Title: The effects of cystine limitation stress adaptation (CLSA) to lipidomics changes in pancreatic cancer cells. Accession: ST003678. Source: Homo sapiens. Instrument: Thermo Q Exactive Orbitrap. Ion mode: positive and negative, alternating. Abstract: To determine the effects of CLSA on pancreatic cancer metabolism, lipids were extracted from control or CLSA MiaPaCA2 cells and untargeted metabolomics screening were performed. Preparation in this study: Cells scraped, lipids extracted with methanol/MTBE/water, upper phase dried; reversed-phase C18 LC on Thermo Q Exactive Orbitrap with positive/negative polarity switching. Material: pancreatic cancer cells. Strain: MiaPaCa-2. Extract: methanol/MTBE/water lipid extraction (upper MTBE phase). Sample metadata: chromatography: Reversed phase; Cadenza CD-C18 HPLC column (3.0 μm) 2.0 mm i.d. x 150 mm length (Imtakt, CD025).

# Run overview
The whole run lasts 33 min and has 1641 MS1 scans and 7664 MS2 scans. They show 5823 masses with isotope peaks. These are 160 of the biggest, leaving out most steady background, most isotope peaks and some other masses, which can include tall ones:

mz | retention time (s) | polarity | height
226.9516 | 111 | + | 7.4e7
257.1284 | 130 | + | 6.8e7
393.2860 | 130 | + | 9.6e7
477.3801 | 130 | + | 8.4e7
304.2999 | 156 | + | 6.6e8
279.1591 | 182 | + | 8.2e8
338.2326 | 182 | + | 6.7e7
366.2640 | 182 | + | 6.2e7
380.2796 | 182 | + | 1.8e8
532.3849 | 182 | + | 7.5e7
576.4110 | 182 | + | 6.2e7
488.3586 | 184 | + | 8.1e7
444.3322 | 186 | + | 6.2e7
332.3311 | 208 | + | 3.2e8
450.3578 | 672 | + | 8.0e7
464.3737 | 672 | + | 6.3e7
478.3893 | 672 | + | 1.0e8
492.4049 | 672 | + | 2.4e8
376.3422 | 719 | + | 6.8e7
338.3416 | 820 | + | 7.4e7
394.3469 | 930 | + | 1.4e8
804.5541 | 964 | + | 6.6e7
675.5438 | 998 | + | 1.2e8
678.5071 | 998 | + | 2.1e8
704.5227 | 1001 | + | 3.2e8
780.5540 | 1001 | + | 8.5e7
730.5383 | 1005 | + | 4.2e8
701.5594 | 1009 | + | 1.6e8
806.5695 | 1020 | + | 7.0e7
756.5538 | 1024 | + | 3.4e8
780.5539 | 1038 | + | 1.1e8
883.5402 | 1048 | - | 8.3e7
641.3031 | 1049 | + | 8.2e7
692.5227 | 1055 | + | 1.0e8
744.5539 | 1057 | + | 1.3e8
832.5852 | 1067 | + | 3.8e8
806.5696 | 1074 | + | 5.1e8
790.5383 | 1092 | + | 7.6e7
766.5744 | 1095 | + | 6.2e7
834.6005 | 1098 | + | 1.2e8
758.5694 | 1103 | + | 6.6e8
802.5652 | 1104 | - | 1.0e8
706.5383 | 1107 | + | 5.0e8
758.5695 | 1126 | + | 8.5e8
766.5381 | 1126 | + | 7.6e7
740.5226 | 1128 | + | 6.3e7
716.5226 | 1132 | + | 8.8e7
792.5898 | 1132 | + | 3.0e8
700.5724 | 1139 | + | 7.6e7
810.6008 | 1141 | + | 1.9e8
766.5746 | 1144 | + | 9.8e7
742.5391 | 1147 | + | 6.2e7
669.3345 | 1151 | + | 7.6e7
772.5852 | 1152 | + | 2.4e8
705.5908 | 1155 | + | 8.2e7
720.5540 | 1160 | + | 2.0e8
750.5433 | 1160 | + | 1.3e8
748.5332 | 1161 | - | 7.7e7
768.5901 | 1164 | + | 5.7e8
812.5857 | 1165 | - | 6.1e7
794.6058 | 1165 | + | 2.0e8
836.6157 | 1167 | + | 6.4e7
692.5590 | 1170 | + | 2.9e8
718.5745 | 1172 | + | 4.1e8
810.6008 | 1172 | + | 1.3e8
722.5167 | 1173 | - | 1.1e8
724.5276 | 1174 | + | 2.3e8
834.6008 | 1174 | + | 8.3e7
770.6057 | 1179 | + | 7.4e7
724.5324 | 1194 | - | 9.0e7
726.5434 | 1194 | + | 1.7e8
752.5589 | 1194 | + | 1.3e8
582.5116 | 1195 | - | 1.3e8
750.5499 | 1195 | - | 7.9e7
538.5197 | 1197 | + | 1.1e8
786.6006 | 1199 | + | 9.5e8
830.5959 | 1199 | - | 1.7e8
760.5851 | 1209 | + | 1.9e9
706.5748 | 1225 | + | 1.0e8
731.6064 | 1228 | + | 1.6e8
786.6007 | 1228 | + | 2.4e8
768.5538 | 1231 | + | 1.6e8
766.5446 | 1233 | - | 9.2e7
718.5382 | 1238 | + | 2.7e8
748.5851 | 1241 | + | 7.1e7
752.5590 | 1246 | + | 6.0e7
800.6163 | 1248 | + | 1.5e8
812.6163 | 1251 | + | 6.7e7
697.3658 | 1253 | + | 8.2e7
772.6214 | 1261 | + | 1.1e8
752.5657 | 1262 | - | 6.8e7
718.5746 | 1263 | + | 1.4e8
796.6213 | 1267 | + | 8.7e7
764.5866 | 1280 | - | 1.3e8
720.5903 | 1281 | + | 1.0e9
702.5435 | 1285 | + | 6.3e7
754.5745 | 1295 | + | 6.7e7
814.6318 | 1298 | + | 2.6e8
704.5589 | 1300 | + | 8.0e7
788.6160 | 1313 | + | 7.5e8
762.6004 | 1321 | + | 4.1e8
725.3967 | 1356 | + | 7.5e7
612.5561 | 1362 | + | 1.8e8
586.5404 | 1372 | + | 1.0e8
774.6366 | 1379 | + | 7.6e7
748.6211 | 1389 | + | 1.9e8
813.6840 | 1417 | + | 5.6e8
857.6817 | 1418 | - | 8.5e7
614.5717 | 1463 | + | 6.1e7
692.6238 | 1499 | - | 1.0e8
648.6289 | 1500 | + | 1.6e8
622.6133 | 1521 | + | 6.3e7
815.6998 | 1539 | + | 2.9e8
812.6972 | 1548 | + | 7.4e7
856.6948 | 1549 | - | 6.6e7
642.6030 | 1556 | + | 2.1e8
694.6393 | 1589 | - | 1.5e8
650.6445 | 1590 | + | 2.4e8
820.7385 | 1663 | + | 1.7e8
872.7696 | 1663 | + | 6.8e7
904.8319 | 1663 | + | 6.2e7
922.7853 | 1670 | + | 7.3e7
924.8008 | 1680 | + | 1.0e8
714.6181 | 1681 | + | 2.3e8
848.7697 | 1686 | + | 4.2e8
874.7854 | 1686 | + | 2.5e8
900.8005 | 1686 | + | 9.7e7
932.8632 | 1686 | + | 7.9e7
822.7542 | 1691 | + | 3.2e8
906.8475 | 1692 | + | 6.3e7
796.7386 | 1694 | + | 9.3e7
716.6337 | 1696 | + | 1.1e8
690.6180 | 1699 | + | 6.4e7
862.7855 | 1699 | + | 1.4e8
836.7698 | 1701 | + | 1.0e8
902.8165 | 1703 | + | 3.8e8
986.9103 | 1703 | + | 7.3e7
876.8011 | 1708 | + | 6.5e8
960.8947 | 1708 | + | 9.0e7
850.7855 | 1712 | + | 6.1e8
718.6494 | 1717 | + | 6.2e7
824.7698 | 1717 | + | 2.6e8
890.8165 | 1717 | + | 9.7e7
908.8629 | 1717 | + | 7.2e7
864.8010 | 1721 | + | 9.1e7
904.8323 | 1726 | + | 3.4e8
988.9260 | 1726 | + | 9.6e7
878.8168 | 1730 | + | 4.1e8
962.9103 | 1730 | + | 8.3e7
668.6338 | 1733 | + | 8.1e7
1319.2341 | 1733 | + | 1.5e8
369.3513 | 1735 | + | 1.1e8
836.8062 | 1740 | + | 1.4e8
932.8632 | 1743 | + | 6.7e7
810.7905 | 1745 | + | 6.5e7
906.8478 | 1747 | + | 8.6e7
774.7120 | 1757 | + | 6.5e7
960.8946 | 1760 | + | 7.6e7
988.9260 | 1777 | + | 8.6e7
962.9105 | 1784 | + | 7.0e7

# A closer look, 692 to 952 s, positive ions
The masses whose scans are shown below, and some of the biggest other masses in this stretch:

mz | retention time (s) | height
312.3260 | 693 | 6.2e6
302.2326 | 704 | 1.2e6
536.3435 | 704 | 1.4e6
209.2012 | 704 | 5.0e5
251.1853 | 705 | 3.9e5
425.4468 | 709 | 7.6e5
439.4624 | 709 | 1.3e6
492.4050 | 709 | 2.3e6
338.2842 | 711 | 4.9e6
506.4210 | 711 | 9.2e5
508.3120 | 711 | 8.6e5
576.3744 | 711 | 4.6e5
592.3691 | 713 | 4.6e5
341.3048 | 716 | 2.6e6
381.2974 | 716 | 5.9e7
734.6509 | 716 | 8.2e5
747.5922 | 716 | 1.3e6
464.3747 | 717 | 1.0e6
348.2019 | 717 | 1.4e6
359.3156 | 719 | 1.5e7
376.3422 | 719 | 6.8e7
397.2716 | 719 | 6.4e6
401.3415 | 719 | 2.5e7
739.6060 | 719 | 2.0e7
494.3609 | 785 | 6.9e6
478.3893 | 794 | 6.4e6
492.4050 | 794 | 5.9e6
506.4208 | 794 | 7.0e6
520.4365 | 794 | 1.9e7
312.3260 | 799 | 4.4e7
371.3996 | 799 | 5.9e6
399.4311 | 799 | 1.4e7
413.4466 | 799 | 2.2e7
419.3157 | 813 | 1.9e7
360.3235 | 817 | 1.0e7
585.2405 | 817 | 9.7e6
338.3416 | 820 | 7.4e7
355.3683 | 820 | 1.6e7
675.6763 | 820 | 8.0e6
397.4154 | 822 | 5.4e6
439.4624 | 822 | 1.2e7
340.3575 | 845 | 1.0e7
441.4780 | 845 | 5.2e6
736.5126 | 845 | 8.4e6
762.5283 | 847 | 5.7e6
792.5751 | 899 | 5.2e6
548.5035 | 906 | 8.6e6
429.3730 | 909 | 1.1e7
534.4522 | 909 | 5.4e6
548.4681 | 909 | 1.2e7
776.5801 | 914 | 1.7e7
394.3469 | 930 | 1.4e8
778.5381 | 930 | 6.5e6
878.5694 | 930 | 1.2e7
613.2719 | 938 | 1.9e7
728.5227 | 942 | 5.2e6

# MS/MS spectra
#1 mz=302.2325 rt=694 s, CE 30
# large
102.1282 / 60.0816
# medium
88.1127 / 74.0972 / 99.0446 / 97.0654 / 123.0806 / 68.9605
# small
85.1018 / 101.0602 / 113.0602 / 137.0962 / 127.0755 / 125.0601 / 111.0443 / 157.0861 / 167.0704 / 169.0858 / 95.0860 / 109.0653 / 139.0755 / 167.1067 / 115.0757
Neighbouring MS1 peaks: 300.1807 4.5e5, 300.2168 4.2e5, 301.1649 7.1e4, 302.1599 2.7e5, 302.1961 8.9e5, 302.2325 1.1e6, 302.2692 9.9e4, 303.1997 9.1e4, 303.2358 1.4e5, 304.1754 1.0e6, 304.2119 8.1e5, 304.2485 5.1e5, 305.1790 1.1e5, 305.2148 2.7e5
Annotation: Ion formula probably C16H32NO4+. Confidence 0.78. The spectrum may be mixed.
Peak assignments: 85.1018 C6H13+ | 97.0654 C6H9O+ | 99.0446 C5H7O2+ | 101.0602 C5H9O2+ | 111.0443 C6H7O2+ | 113.0602 C6H9O2+ | 123.0806 C8H11O+ | 125.0601 C7H9O2+ | 127.0755 C7H11O2+ | 137.0962 C9H13O+ | 157.0861 C8H13O3+

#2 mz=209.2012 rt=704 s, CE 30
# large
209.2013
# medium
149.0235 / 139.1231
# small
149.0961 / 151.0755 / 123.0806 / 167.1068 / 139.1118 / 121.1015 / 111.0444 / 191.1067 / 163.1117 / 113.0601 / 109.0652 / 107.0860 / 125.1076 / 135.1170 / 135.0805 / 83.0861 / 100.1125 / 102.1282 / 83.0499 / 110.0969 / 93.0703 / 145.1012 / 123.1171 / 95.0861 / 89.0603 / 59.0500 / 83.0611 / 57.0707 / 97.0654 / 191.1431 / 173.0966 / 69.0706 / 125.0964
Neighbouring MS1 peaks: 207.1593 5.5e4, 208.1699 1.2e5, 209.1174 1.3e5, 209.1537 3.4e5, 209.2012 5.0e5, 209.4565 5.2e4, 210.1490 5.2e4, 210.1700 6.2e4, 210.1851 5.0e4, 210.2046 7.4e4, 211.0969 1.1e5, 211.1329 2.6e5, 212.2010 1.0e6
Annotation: Ion formula probably C13H25N2+. This spectrum alone may not be enough to confirm it. The spectrum may be mixed.

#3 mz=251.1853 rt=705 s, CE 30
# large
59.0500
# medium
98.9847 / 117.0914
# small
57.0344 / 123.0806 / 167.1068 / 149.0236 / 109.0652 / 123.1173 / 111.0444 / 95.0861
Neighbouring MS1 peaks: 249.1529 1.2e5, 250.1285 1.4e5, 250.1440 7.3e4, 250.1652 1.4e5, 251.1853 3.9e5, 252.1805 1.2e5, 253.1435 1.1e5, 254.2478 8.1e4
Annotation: Tentatively Tetrapropylene glycol, CC(O)COC(C)COC(C)COC(C)CO or a related isomer (C12H26O5, [M+H]+). Confidence 0.51. Likely class: Organooxygen compounds.
Chance of each structure for C12H26O5 [M+H]+: Tetrapropylene glycol, CC(O)COC(C)COC(C)COC(C)CO 0.32 | CC(O)COCC(C)OC(C)COCC(C)O 0.07 | 1-[2-[2-(2-hydroxypropoxy)propoxy]propoxy]propan-2-ol, CC(O)COCC(C)OCC(C)OCC(C)O 0.06 | 3-[3-[3-(3-hydroxypropoxy)propoxy]propoxy]propan-1-ol, OCCCOCCCOCCCOCCCO 0.04 | other 0.51
Peak assignments: 57.0344 C3H5O+ | 59.0500 C3H7O+ | 117.0914 C6H13O2+ | 123.0806 C8H11O+

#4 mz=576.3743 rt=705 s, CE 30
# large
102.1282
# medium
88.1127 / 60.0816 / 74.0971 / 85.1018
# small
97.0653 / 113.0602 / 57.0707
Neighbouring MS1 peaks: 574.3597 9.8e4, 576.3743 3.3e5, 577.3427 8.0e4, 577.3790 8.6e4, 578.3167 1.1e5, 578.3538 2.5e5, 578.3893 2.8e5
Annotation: Low-mass fragments fit 102.1282 C6H16N+, 88.1127 C5H14N+, 85.1018 C6H13+, 74.0971 C4H12N+, 60.0816 C3H10N+. Tentative formulas, best first: C29H54NO10+, score 0.88.

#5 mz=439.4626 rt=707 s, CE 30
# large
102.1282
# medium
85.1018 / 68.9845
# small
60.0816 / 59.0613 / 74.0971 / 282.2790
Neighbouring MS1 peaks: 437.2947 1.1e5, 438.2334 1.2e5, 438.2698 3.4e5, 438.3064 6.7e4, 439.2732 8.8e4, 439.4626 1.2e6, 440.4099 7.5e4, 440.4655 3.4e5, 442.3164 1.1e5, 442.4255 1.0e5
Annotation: Tentative formulas, best first: C28H59N2O+, score 0.71. The first would be C28H58N2O as [M+H]+. Under C28H59N2O+: assigned ions: 102.1282 C6H16N+, 85.1018 C6H13+, 60.0816 C3H10N+, 59.0613 C2H7N2+.

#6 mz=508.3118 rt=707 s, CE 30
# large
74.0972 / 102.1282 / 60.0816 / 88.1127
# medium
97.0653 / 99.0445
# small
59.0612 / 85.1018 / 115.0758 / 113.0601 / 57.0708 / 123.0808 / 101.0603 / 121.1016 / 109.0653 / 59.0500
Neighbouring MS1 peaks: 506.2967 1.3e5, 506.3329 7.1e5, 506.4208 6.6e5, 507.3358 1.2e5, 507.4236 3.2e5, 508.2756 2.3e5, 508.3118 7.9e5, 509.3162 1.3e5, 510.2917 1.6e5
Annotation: Low-mass fragments fit 115.0758 C6H11O2+, 102.1282 C6H16N+, 99.0445 C5H7O2+, 97.0653 C6H9O+, 88.1127 C5H14N+, 85.1018 C6H13+, 74.0972 C4H12N+, 59.0612 C2H7N2+.

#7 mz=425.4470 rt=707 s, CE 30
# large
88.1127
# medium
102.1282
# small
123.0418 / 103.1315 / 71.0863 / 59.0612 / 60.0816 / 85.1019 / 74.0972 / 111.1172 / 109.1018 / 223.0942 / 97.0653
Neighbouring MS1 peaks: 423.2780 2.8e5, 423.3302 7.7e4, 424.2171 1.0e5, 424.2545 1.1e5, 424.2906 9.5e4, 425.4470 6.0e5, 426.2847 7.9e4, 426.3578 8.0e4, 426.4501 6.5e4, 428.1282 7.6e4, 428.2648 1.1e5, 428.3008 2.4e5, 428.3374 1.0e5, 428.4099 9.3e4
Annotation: [M+NH4]+ of C27H53NO; probably CCCCCCCCC=CCCCCCCCCCCCC(=O)NCCCCC or a near isomer. Confidence 0.77.
Chance of each structure for C27H53NO [M+NH4]+: CCCCCCCCC=CCCCCCCCCCCCC(=O)NCCCCC 0.45 | other 0.55
Peak assignments: 71.0863 C5H11+ | 88.1127 C5H14N+ | 102.1282 C6H16N+

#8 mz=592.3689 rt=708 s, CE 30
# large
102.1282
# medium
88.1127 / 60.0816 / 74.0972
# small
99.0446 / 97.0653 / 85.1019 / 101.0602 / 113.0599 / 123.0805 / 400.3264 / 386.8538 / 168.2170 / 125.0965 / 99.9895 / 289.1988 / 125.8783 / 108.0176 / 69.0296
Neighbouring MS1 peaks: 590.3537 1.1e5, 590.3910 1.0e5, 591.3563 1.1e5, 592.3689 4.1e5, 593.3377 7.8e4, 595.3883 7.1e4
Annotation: Low-mass fragments fit 102.1282 C6H16N+, 88.1127 C5H14N+, 74.0972 C4H12N+.

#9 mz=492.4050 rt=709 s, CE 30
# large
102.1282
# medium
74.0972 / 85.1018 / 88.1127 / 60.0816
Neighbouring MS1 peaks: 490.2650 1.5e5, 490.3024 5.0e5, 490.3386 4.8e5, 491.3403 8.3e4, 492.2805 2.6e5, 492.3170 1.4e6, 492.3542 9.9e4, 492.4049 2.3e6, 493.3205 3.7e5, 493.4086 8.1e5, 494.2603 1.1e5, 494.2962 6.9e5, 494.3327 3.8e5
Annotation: Ion formula probably C30H54NO4+. Confidence 0.81.
Peak assignments: 85.1018 C6H13+

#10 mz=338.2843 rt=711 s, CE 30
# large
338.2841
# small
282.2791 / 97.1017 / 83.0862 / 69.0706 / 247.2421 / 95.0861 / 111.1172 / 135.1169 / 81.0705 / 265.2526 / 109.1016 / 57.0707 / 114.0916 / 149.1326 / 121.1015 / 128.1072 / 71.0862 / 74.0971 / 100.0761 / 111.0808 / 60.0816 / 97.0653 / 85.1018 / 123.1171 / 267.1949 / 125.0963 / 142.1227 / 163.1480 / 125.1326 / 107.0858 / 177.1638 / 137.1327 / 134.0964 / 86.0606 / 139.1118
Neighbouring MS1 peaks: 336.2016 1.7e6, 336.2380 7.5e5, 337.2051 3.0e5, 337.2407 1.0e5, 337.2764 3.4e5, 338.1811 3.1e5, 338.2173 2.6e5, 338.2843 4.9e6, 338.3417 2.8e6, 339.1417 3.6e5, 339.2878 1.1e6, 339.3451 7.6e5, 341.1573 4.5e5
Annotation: Low-mass fragments fit 163.1480 C12H19+, 149.1326 C11H17+, 137.1327 C10H17+, 135.1169 C10H15+, 134.0964 C9H12N+, 128.1072 C7H14NO+, 125.1326 C9H17+, 125.0963 C8H13O+, 123.1171 C9H15+, 121.1015 C9H13+, 114.0916 C6H12NO+, 111.1172 C8H15+, 111.0808 C7H11O+, 109.1016 C8H13+, 107.0858 C8H11+, 100.0761 C5H10NO+, 97.1017 C7H13+, 97.0653 C6H9O+, 95.0861 C7H11+, 86.0606 C4H8NO+, 85.1018 C6H13+, 83.0862 C6H11+, 81.0705 C6H9+, 74.0971 C4H12N+, 71.0862 C5H11+, 69.0706 C5H9+, 60.0816 C3H10N+, 57.0707 C4H9+.

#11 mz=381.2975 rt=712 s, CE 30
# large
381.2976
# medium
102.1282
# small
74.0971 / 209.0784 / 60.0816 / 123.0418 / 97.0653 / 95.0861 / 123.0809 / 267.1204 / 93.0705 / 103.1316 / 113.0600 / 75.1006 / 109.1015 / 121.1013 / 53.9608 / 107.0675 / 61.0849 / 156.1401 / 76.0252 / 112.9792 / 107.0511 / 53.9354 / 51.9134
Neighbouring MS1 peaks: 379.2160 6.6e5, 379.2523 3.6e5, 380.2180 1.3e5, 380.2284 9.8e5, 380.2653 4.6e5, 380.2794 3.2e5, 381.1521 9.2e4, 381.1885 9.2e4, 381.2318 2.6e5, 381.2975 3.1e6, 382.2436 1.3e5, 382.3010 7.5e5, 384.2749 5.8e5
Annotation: Ion formula probably C18H41N2O6+. This ion alone may not settle the call. Confidence 0.69.
Peak assignments: 60.0816 C3H10N+ | 74.0971 C4H12N+ | 93.0705 C7H9+ | 95.0861 C7H11+ | 97.0653 C6H9O+ | 102.1282 C6H16N+ | 109.1015 C8H13+ | 113.0600 C6H9O2+ | 121.1013 C9H13+ | 123.0809 C8H11O+ | 381.2976 precursor

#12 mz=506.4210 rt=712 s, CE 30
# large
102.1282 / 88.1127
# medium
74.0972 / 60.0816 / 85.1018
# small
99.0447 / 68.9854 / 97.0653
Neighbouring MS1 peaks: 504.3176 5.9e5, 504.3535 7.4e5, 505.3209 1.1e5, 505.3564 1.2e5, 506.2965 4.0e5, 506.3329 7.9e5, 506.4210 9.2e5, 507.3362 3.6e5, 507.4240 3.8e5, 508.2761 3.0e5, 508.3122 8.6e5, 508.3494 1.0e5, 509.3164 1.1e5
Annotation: Ion formula probably C31H56NO4+. This spectrum alone may not be enough to confirm it. Confidence 0.71. The spectrum may be mixed.
Peak assignments: 85.1018 C6H13+ | 99.0447 C5H7O2+

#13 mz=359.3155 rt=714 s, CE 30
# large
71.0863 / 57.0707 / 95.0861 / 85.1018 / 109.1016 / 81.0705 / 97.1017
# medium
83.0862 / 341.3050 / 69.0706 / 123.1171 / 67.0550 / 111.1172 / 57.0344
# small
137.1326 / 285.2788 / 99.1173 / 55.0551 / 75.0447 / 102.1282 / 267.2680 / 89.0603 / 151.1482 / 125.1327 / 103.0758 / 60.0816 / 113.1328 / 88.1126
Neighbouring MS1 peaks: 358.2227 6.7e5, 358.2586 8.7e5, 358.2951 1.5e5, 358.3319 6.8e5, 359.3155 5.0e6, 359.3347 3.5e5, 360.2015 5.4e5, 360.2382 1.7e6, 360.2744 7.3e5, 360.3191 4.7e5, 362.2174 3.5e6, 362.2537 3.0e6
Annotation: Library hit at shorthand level: MG 18:0 | C21H42O4 | [M+H]+. Class: monoacylglycerol.
Peak assignments: 55.0551 C4H7+ | 57.0344 C3H5O+ | 57.0707 C4H9+ | 67.0550 C5H7+ | 69.0706 C5H9+ | 71.0863 C5H11+ | 75.0447 C3H7O2+ | 81.0705 C6H9+ | 83.0862 C6H11+ | 85.1018 C6H13+ | 95.0861 C7H11+ | 97.1017 C7H13+ | 99.1173 C7H15+ | 103.0758 C5H11O2+ | 109.1016 C8H13+ | 111.1172 C8H15+ | 113.1328 C8H17+ | 123.1171 C9H15+ | 137.1326 C10H17+ | 151.1482 C11H19+ | 285.2788 C18H37O2+ loss of C3H6O2 | 341.3050 C21H41O3+ loss of H2O

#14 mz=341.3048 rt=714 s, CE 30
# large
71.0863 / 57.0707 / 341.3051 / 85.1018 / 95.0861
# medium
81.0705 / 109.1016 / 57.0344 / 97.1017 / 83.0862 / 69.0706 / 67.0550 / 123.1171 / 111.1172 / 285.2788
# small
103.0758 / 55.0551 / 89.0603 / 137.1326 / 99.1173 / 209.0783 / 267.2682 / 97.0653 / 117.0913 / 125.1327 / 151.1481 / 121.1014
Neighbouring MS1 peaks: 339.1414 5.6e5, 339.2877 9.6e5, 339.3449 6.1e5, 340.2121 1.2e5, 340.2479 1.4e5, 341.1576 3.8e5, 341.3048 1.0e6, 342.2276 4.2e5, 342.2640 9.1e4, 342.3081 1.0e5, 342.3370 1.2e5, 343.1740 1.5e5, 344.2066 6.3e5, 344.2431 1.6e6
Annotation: Elutes with scan 13, and together they fit one molecule, C21H42O4, as [M+H]+ there and [M+H-H2O]+ here. Lipid MG 18:0 (C21H42O4, [M+H-H2O]+); chains and positions are not fixed. Confidence 0.92.
Peak assignments: 55.0551 C4H7+ | 57.0344 C3H5O+ | 57.0707 C4H9+ | 67.0550 C5H7+ | 69.0706 C5H9+ | 71.0863 C5H11+ | 81.0705 C6H9+ | 83.0862 C6H11+ | 85.1018 C6H13+ | 95.0861 C7H11+ | 97.1017 C7H13+ | 99.1173 C7H15+ | 103.0758 C5H11O2+ | 109.1016 C8H13+ | 111.1172 C8H15+ | 123.1171 C9H15+ | 137.1326 C10H17+ | 285.2788 C18H37O2+ loss of C3H4O | 341.3051 precursor

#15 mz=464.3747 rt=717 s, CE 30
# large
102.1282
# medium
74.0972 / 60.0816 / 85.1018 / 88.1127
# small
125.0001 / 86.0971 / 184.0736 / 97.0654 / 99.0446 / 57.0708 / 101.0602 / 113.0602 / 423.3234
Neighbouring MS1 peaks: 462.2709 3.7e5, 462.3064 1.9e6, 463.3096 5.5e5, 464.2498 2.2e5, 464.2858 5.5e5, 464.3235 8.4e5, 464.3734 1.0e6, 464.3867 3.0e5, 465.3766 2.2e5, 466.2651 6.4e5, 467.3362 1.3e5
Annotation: Tentative formulas, best first: C28H50NO4+, score 0.65. Under C28H50NO4+: peaks explained: 102.1282 C6H16N+, 97.0654 C6H9O+, 88.1127 C5H14N+, 86.0971 C5H12N+, 85.1018 C6H13+, 74.0972 C4H12N+, 60.0816 C3H10N+. The spectrum may be mixed.

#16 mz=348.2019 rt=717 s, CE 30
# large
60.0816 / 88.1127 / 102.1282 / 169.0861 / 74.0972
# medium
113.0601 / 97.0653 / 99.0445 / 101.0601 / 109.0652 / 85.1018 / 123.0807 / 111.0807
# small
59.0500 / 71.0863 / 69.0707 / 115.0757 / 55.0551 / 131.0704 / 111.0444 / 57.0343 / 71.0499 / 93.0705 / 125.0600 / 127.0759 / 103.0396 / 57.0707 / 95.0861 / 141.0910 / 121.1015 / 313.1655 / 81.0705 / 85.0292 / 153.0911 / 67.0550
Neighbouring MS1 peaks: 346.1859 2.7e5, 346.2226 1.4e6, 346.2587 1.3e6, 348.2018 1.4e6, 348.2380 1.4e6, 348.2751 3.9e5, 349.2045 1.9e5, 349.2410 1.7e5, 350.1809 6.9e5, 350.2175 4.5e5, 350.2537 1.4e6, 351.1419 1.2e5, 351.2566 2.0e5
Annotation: Ion formula probably C16H30NO7+. Confidence 0.70. The spectrum may be mixed.
Peak assignments: 55.0551 C4H7+ | 57.0343 C3H5O+ | 59.0500 C3H7O+ | 69.0707 C5H9+ | 71.0499 C4H7O+ | 71.0863 C5H11+ | 85.1018 C6H13+ | 93.0705 C7H9+ | 97.0653 C6H9O+ | 99.0445 C5H7O2+ | 101.0601 C5H9O2+ | 109.0652 C7H9O+ | 111.0444 C6H7O2+ | 111.0807 C7H11O+ | 113.0601 C6H9O2+ | 115.0757 C6H11O2+ | 123.0807 C8H11O+ | 125.0600 C7H9O2+ | 127.0759 C7H11O2+ | 131.0704 C6H11O3+ | 169.0861 C9H13O3+

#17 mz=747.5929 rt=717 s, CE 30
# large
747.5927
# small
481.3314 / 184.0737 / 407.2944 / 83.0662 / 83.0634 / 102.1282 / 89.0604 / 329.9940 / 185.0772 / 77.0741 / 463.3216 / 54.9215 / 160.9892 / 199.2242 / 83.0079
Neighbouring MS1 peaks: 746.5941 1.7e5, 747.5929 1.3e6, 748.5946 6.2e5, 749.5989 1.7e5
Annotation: Low-mass fragments fit 102.1282 C6H16N+, 89.0604 C4H9O2+.

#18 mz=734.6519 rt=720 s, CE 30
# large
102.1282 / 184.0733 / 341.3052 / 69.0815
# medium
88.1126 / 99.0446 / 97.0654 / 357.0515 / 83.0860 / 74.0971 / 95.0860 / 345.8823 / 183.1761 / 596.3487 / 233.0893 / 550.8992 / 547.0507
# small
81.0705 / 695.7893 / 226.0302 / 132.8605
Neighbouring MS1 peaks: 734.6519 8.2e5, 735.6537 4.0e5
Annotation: Low-mass fragments fit 102.1282 C6H16N+, 99.0446 C5H7O2+, 97.0654 C6H9O+, 95.0860 C7H11+, 88.1126 C5H14N+, 83.0860 C6H11+, 81.0705 C6H9+, 74.0971 C4H12N+.

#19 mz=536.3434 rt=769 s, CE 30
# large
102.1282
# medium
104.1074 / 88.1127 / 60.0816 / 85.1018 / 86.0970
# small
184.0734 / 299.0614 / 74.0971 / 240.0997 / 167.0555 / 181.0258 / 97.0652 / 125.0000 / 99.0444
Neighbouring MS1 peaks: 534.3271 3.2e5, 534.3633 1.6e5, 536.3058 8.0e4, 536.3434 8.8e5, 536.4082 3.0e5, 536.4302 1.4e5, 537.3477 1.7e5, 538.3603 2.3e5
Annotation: Low-mass fragments fit 104.1074 C5H14NO+, 102.1282 C6H16N+, 88.1127 C5H14N+, 86.0970 C5H12N+, 85.1018 C6H13+, 74.0971 C4H12N+, 60.0816 C3H10N+. Tentative formulas, best first: C26H50NO10+, score 0.83.

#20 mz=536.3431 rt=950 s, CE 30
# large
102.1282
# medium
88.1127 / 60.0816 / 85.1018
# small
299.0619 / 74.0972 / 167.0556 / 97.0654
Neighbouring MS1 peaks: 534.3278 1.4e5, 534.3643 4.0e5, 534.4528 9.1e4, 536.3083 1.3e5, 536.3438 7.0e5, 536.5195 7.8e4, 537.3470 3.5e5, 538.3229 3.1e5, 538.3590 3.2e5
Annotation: Low-mass fragments fit 102.1282 C6H16N+, 88.1127 C5H14N+, 85.1018 C6H13+, 74.0972 C4H12N+. Tentative formulas, best first: C26H50NO10+, score 0.83.

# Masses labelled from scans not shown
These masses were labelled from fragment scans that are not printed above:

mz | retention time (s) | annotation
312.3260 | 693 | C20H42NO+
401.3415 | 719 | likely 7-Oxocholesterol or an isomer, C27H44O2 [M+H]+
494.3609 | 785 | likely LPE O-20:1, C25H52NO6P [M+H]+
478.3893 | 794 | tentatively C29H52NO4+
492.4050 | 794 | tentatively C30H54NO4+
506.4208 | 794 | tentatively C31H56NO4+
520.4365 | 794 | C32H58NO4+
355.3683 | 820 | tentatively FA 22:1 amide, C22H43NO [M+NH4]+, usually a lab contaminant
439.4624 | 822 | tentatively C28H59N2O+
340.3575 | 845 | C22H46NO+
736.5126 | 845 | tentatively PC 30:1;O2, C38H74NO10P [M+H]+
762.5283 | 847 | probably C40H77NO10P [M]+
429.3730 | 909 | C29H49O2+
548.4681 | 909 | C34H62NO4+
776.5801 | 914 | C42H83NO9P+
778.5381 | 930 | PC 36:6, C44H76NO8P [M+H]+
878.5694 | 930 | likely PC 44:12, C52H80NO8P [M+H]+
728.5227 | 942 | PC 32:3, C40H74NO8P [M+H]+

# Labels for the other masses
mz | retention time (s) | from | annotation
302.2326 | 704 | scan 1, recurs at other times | tentatively C16H32NO4+ (the spectrum may be mixed) (perhaps background, or a peak's tail)
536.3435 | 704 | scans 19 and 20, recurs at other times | no label (perhaps background, or a peak's tail)
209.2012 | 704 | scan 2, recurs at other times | tentatively C13H25N2+ (the spectrum may be mixed) (perhaps background, or a peak's tail)
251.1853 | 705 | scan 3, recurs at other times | tentatively Tetrapropylene glycol or an isomer, C12H26O5 [M+H]+, usually a lab contaminant (perhaps background, or a peak's tail)
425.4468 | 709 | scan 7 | likely CCCCCCCCC=CCCCCCCCCCCCC(=O)NCCCCC or an isomer, C27H53NO [M+NH4]+, usually a lab contaminant
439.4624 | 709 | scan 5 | no label
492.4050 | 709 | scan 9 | tentatively C30H54NO4+
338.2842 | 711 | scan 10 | no label
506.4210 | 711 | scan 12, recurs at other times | tentatively C31H56NO4+ (the spectrum may be mixed) (perhaps background, or a peak's tail)
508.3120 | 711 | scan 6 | no label
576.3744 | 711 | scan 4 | no label
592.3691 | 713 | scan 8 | no label
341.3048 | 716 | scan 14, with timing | probably [M+H-H2O]+ of the molecule that gives 359.3156 (putatively MG 18:0)
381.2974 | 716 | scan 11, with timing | tentatively C18H41N2O6+, though it may just be [M+Na]+ of the molecule that gives 359.3156 (putatively MG 18:0)
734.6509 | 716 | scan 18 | no label
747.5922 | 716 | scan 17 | no label
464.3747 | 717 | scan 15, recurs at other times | no label (perhaps background, or a peak's tail)
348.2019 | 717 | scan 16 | tentatively C16H30NO7+ (the spectrum may be mixed)
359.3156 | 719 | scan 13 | putatively MG 18:0, C21H42O4 [M+H]+
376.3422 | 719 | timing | probably [M+NH4]+ of the molecule that gives 359.3156 (putatively MG 18:0)
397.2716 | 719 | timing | probably [M+K]+ of the molecule that gives 359.3156 (putatively MG 18:0)
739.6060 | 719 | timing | probably [2M+Na]+ of the molecule that gives 359.3156 (putatively MG 18:0)
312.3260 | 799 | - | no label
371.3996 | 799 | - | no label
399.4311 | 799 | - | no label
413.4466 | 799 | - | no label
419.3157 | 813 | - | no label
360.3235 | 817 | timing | probably [M+Na]+ of the molecule that gives 355.3683 (tentatively FA 22:1 amide), usually a lab contaminant
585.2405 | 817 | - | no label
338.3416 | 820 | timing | probably [M+H]+ of the molecule that gives 355.3683 (tentatively FA 22:1 amide), usually a lab contaminant
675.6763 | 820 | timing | probably [2M+H]+ of the molecule that gives 355.3683 (tentatively FA 22:1 amide), usually a lab contaminant
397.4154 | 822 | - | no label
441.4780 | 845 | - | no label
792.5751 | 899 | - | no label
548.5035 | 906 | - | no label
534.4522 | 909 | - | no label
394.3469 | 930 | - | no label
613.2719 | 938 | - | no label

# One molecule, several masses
- At 719 s, 5 masses probably come from one molecule, putatively MG 18:0 (C21H42O4): 359.3156 [M+H]+, 376.3422 [M+NH4]+, 397.2716 [M+K]+, 341.3048 [M+H-H2O]+ and 739.6060 [2M+Na]+.
- At 820 s, 4 masses probably come from one molecule, tentatively FA 22:1 amide (C22H43NO), usually a lab contaminant: 355.3683 [M+NH4]+, 338.3416 [M+H]+, 360.3235 [M+Na]+ and 675.6763 [2M+H]+.